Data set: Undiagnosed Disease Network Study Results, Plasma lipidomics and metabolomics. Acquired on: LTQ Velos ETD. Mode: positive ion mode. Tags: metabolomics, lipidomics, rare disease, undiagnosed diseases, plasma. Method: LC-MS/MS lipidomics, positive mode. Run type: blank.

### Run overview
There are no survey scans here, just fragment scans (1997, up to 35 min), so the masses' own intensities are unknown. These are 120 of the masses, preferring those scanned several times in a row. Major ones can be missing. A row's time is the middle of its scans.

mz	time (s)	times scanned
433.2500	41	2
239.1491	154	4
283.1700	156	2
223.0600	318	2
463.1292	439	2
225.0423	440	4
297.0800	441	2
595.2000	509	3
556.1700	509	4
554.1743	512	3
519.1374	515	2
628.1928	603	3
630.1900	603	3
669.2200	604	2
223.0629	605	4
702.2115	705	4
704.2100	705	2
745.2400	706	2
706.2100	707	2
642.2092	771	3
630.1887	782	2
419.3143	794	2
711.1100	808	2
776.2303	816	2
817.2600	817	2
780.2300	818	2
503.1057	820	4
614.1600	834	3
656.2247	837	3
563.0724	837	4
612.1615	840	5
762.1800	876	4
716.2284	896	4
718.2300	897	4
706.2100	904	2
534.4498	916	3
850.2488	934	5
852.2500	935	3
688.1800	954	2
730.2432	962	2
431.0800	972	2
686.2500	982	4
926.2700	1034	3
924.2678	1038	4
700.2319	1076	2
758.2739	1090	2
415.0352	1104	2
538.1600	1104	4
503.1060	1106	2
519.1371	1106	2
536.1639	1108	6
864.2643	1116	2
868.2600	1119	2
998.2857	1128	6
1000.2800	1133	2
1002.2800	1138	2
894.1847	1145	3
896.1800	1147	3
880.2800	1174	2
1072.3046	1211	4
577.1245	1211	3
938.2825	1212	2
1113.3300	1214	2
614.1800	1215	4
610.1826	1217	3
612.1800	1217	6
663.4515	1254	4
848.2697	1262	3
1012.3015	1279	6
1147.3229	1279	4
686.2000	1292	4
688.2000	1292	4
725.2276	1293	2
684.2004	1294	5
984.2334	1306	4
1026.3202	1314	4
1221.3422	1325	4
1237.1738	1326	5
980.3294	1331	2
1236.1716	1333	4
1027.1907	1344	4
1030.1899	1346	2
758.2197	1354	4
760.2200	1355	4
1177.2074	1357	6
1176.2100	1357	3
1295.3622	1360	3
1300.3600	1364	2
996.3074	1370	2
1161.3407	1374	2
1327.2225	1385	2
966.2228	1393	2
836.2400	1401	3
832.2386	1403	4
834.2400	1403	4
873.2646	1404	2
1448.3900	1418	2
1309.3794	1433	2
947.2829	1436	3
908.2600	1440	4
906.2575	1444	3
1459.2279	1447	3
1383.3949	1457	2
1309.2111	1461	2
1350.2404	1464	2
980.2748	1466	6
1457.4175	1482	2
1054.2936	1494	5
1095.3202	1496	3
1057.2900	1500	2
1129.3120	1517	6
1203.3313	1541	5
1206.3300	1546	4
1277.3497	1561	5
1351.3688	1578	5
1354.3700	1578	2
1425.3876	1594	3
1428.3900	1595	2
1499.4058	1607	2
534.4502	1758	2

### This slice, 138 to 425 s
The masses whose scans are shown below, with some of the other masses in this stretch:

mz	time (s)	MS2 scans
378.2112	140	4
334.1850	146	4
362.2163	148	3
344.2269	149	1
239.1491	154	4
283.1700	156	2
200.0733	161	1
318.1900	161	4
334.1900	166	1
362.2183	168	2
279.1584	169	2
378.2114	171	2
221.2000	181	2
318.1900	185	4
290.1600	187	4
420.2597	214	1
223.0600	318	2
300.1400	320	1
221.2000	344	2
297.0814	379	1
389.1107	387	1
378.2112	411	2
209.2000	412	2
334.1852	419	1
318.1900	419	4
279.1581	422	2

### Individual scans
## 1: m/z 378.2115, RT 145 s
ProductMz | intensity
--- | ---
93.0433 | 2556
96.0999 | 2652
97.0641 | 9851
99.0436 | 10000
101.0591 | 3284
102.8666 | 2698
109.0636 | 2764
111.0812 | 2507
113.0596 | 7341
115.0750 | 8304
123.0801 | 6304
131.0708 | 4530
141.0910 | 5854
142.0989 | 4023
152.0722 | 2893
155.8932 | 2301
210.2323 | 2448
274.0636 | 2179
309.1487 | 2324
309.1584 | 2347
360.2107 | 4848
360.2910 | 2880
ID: Tentative composition C17H32NO8+. This spectrum alone may not be enough to confirm it.
Fragment ions: 97.0641 = C6H9O+; 99.0436 = C5H7O2+; 101.0591 = C5H9O2+; 109.0636 = C7H9O+; 111.0812 = C7H11O+; 113.0596 = C6H9O2+; 115.0750 = C6H11O2+; 123.0801 = C8H11O+; 131.0708 = C6H11O3+; 141.0910 = C8H13O2+; 309.1584 = C16H23NO5+•

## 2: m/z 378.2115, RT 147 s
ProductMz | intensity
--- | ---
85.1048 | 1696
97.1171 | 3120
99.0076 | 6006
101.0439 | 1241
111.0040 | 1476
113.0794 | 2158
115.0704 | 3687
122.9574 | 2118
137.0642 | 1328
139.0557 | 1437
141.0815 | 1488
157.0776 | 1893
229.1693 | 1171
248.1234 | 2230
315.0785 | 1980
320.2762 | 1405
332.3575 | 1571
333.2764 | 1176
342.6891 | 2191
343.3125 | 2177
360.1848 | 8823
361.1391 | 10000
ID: Fragments with one fitting formula: 99.0076 C4H3O3+.

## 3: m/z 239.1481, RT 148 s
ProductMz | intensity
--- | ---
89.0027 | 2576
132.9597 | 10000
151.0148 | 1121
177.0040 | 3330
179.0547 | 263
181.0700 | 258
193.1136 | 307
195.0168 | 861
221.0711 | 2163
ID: Composition C10H23O6+; not identified further. A better scan would help confirm this. Some main peaks are unassigned, so the spectrum may be mixed.

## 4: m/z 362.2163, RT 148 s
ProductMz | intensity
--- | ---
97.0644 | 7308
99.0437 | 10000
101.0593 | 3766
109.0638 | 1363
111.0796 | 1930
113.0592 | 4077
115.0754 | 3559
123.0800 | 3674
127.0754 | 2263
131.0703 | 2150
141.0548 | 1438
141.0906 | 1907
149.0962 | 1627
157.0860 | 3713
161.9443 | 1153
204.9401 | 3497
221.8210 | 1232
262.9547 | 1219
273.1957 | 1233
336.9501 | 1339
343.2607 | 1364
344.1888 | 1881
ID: Ion C17H32NO7+, likely [M+NH4]+ of C17H28O7; structure open.
Fragment ions: 97.0644 = C6H9O+; 99.0437 = C5H7O2+; 101.0593 = C5H9O2+; 109.0638 = C7H9O+; 111.0796 = C7H11O+; 113.0592 = C6H9O2+; 115.0754 = C6H11O2+; 123.0800 = C8H11O+; 127.0754 = C7H11O2+; 131.0703 = C6H11O3+; 141.0548 = C7H9O3+; 141.0906 = C8H13O2+; 149.0962 = C10H13O+; 157.0860 = C8H13O3+

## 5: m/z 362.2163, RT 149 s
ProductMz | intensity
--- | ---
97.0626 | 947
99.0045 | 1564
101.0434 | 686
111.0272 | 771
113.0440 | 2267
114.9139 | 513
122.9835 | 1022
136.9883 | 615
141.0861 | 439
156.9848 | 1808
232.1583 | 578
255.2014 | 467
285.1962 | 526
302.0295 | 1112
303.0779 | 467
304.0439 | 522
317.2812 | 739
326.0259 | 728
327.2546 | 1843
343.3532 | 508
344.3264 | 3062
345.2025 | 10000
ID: Composition C17H32NO7+; not identified further. A better scan would help confirm this. Some main peaks are unassigned, so the spectrum may be mixed.

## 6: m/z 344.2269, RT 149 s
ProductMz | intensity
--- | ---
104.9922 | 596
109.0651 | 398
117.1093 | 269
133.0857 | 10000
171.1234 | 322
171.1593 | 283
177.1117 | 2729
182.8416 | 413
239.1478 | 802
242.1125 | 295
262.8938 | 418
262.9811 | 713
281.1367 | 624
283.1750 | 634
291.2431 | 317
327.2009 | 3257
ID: [M+NH4]+ of C14H30O8: heptaethylene glycol, OCCOCCOCCOCCOCCOCCOCCO. Class: Organooxygen compounds.
Fragment ions: 133.0857 = C6H13O3+ (piece *CCOCCOCCO); 177.1117 = C8H17O4+ (piece *CCOCCOCCOCCO); 239.1478 = C10H23O6+ (piece *OCCOCCOCCOCCOCCO); 283.1750 = C12H27O7+ (piece *OCCOCCOCCOCCOCCOCCO); 327.2009 = C14H31O8+
Structure candidates for C14H30O8 [M+NH4]+, most likely first: heptaethylene glycol, OCCOCCOCCOCCOCCOCCOCCO (97%); other (3%)

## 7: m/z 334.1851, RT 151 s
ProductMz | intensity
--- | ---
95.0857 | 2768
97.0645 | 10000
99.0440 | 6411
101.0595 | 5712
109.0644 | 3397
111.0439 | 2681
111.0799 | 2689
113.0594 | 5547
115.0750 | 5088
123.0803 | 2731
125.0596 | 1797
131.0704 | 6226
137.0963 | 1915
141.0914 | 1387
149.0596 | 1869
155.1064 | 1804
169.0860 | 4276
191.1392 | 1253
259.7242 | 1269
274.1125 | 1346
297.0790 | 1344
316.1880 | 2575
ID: Tentative composition C15H28NO7+. This spectrum alone may not be enough to confirm it.
Fragment ions: 95.0857 = C7H11+; 97.0645 = C6H9O+; 99.0440 = C5H7O2+; 101.0595 = C5H9O2+; 109.0644 = C7H9O+; 111.0439 = C6H7O2+; 111.0799 = C7H11O+; 113.0594 = C6H9O2+; 115.0750 = C6H11O2+; 123.0803 = C8H11O+; 125.0596 = C7H9O2+; 131.0704 = C6H11O3+; 137.0963 = C9H13O+; 141.0914 = C8H13O2+; 149.0596 = C9H9O2+; 155.1064 = C9H15O2+; 169.0860 = C9H13O3+

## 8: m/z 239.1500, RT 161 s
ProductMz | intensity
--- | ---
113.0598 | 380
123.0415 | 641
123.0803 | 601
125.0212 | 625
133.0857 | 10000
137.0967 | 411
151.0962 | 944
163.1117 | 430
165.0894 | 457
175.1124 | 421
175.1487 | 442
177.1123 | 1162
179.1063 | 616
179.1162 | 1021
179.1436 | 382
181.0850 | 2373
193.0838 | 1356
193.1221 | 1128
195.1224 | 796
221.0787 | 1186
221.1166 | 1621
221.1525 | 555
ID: [M+H]+ of C10H22O6; a weak lead is pentaethylene glycol, OCCOCCOCCOCCOCCO or something close to it. A better scan would help confirm this.
Fragment ions: 123.0803 = C8H11O+; 133.0857 = C6H13O3+; 137.0967 = C9H13O+; 151.0962 = C6H15O4+; 177.1123 = C8H17O4+; 195.1224 = C8H19O5+
Structure candidates for C10H22O6 [M+H]+, most likely first: pentaethylene glycol, OCCOCCOCCOCCOCCO (27%); other (73%)

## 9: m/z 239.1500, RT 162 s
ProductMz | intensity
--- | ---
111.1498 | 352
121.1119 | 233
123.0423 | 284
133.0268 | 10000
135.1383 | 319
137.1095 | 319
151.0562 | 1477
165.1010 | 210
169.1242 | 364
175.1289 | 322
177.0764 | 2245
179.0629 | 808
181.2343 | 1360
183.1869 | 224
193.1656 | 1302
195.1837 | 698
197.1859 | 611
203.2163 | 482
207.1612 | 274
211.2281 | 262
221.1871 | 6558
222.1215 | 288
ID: Tentative composition C10H23O6+. A better scan would help confirm this. Some main peaks are unassigned, so the spectrum may be mixed.

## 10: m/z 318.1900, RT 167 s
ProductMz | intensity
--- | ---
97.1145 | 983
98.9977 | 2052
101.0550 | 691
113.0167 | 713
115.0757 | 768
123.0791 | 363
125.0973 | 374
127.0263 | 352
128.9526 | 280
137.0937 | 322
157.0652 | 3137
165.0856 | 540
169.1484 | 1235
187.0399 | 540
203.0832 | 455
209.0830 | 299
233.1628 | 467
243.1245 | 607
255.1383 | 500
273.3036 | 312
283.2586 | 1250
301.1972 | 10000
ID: Composition C15H28NO6+; not identified further. A better scan would help confirm this. Some main peaks are unassigned, so the spectrum may be mixed.

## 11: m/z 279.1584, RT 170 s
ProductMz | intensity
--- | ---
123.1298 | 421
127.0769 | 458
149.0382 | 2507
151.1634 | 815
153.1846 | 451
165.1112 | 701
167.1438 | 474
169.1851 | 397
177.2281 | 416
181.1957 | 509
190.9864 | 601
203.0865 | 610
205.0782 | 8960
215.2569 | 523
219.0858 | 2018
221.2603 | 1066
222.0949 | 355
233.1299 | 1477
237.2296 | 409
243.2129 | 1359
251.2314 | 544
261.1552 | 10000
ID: Composition C16H23O4+; not identified further. A better scan would help confirm this. Some main peaks are unassigned, so the spectrum may be mixed.

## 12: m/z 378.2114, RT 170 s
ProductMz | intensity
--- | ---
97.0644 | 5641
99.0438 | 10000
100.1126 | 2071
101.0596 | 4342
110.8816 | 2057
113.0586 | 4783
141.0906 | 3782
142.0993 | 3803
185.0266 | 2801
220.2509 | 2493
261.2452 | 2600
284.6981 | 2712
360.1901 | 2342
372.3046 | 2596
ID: Fragments with one fitting formula: 100.1126 C6H14N+. Formula candidates: C17H32NO8+, score 0.38.

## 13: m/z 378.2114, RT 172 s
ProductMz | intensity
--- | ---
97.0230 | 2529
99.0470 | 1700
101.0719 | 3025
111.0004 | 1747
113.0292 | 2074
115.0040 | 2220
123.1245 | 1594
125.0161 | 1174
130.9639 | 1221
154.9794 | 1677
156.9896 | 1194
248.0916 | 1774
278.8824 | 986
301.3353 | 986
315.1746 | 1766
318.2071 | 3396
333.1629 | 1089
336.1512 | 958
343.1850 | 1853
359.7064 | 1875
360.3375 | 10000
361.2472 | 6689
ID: Fragments with one fitting formula: 101.0719 C4H9N2O+.

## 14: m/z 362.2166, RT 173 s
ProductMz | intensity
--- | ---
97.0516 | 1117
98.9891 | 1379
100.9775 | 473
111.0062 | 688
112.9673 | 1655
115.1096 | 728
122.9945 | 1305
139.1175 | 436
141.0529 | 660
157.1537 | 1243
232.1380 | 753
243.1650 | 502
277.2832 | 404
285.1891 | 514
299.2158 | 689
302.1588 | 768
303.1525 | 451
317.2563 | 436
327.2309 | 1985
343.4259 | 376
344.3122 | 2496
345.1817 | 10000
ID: Composition C17H32NO7+; not identified further. A better scan would help confirm this. Some main peaks are unassigned, so the spectrum may be mixed.

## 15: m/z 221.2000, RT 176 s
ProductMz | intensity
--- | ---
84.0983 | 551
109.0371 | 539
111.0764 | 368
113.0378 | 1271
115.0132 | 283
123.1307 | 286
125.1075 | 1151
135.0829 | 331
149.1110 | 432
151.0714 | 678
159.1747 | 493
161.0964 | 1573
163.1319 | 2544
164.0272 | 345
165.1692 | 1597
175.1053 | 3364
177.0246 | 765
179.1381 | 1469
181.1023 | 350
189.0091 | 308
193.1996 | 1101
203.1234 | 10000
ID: Fragments with one fitting formula: 125.1075 C7H13N2+.

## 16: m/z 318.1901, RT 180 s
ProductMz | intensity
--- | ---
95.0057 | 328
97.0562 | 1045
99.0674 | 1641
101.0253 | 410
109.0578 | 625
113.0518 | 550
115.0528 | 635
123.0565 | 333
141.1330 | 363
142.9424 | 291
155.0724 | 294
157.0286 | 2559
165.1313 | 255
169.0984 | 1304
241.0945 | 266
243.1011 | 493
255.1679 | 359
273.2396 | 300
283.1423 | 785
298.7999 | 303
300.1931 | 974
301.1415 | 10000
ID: Composition C15H28NO6+; not identified further. A better scan would help confirm this. Some main peaks are unassigned, so the spectrum may be mixed.

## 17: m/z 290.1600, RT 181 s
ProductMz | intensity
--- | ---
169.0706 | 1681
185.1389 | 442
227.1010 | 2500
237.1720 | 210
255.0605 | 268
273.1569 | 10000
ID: Composition C13H24NO6+; not identified further. A better scan would help confirm this.
Fragment ions: 169.0706 = C5H13O6+

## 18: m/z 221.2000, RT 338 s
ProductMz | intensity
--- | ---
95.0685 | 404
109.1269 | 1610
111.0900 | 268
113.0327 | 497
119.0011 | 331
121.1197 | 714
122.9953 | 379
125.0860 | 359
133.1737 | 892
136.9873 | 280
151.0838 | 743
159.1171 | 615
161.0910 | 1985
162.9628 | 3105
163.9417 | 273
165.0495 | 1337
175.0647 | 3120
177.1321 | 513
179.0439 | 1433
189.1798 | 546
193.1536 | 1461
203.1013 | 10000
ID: No annotation.

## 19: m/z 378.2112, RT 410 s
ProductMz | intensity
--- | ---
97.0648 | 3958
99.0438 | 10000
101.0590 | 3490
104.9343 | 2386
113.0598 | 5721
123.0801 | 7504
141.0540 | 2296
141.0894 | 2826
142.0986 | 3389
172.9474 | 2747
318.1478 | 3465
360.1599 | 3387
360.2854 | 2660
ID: Tentative composition C17H32NO8+. This spectrum alone may not be enough to confirm it.
Fragment ions: 97.0648 = C6H9O+; 99.0438 = C5H7O2+; 101.0590 = C5H9O2+; 113.0598 = C6H9O2+; 123.0801 = C8H11O+; 141.0540 = C7H9O3+

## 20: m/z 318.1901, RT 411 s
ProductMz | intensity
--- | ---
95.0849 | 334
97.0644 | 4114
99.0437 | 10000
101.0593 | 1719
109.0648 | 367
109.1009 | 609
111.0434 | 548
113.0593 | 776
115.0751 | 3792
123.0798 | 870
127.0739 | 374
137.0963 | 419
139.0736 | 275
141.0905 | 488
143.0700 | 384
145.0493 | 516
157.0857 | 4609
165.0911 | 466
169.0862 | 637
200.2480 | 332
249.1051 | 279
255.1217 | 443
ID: Ion C15H28NO6+, likely [M+NH4]+ of C15H24O6; structure open.
Fragment ions: 97.0644 = C6H9O+; 99.0437 = C5H7O2+; 101.0593 = C5H9O2+; 109.1009 = C8H13+; 111.0434 = C6H7O2+; 113.0593 = C6H9O2+; 115.0751 = C6H11O2+; 123.0798 = C8H11O+; 137.0963 = C9H13O+; 141.0905 = C8H13O2+; 145.0493 = C6H9O4+; 157.0857 = C8H13O3+; 165.0911 = C10H13O2+; 169.0862 = C9H13O3+; 255.1217 = C13H19O5+
Structure candidates for C15H24O6 [M+NH4]+, most likely first: CC=COC1C(C2COC(C)(C)O2)OC2OC(C)(C)OC21 (11%); other (89%)

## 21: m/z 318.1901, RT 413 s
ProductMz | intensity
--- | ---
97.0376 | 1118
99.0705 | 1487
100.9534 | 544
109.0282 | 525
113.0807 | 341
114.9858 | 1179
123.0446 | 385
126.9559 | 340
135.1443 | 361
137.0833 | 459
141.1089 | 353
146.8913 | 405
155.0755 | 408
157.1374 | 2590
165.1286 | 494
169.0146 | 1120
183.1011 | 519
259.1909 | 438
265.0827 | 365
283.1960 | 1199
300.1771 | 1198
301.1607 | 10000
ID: Composition C15H28NO6+; not identified further. A better scan would help confirm this.

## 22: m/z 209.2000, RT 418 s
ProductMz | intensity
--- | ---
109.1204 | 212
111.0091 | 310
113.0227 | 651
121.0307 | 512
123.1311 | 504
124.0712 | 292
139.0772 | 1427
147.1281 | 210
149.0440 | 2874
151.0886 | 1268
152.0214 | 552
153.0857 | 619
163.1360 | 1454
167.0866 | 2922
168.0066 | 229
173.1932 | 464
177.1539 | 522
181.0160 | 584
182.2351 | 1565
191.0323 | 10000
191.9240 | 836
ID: Likely siloxane background ion. A better scan would help confirm this.

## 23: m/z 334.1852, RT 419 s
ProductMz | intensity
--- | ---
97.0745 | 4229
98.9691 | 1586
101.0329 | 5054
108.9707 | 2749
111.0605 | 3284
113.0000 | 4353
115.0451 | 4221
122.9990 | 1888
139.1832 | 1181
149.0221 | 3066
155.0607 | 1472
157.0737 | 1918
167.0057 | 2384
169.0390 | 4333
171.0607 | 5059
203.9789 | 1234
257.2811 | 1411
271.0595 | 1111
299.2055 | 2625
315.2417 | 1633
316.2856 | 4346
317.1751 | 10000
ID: Tentative composition C15H28NO7+. A better scan would help confirm this. Some main peaks are unassigned, so the spectrum may be mixed.

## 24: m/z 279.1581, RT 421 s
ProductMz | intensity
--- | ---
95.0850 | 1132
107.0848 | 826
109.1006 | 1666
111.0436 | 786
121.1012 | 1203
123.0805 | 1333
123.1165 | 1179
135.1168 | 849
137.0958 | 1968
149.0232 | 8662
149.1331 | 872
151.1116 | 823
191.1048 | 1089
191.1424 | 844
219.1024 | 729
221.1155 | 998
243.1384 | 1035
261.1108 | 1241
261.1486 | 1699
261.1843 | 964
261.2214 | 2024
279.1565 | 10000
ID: Ion C16H23O4+, likely [M+H]+ of C16H22O4; structure open. Class: Benzene and substituted derivatives.
Fragment ions: 95.0850 = C7H11+; 107.0848 = C8H11+; 109.1006 = C8H13+; 111.0436 = C6H7O2+; 121.1012 = C9H13+; 123.0805 = C8H11O+; 123.1165 = C9H15+; 135.1168 = C10H15+; 137.0958 = C9H13O+; 149.0232 = C8H5O3+; 149.1331 = C11H17+; 151.1116 = C10H15O+; 191.1424 = C13H19O+; 219.1024 = C13H15O3+; 221.1155 = C13H17O3+; 243.1384 = C16H19O2+; 261.1486 = C16H21O3+; 279.1565 = precursor

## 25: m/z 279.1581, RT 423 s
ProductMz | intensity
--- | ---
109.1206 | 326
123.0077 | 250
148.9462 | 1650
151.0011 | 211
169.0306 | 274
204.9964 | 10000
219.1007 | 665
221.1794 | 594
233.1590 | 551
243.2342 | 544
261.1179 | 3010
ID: Composition C16H23O4+; not identified further. A better scan would help confirm this. Some main peaks are unassigned, so the spectrum may be mixed.

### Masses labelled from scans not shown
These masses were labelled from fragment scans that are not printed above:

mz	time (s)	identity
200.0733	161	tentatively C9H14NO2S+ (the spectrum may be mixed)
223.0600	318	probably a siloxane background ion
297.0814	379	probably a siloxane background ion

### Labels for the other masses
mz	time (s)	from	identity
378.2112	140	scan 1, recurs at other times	tentatively C17H32NO8+ (perhaps background, or a peak's tail)
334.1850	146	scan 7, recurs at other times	tentatively C15H28NO7+ (perhaps background, or a peak's tail)
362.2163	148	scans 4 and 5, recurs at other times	probably C17H28O7 [M+NH4]+ (perhaps background, or a peak's tail)
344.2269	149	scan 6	heptaethylene glycol, C14H30O8 [M+NH4]+, usually a lab contaminant
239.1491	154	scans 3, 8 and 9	tentatively pentaethylene glycol or an isomer, C10H22O6 [M+H]+, usually a lab contaminant
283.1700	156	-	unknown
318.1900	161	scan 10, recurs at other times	probably C15H28NO6+ (the spectrum may be mixed) (perhaps background, or a peak's tail)
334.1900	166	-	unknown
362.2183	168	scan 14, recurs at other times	probably C17H32NO7+ (the spectrum may be mixed) (perhaps background, or a peak's tail)
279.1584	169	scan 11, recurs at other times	probably C16H23O4+ (the spectrum may be mixed) (perhaps background, or a peak's tail)
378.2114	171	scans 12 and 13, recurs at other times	unknown (perhaps background, or a peak's tail)
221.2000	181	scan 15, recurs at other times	unknown (perhaps background, or a peak's tail)
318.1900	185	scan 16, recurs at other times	probably C15H28NO6+ (the spectrum may be mixed) (perhaps background, or a peak's tail)
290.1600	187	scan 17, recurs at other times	probably C13H24NO6+ (perhaps background, or a peak's tail)
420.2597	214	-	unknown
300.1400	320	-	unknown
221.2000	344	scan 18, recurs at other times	unknown (perhaps background, or a peak's tail)
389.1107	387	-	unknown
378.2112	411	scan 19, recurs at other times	tentatively C17H32NO8+ (perhaps background, or a peak's tail)
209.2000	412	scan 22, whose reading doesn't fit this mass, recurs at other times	unknown (perhaps background, or a peak's tail)
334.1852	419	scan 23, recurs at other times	tentatively C15H28NO7+ (the spectrum may be mixed) (perhaps background, or a peak's tail)
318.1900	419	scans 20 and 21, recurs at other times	probably C15H24O6 [M+NH4]+ (perhaps background, or a peak's tail)
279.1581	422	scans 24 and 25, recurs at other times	probably C16H22O4 [M+H]+ (perhaps background, or a peak's tail)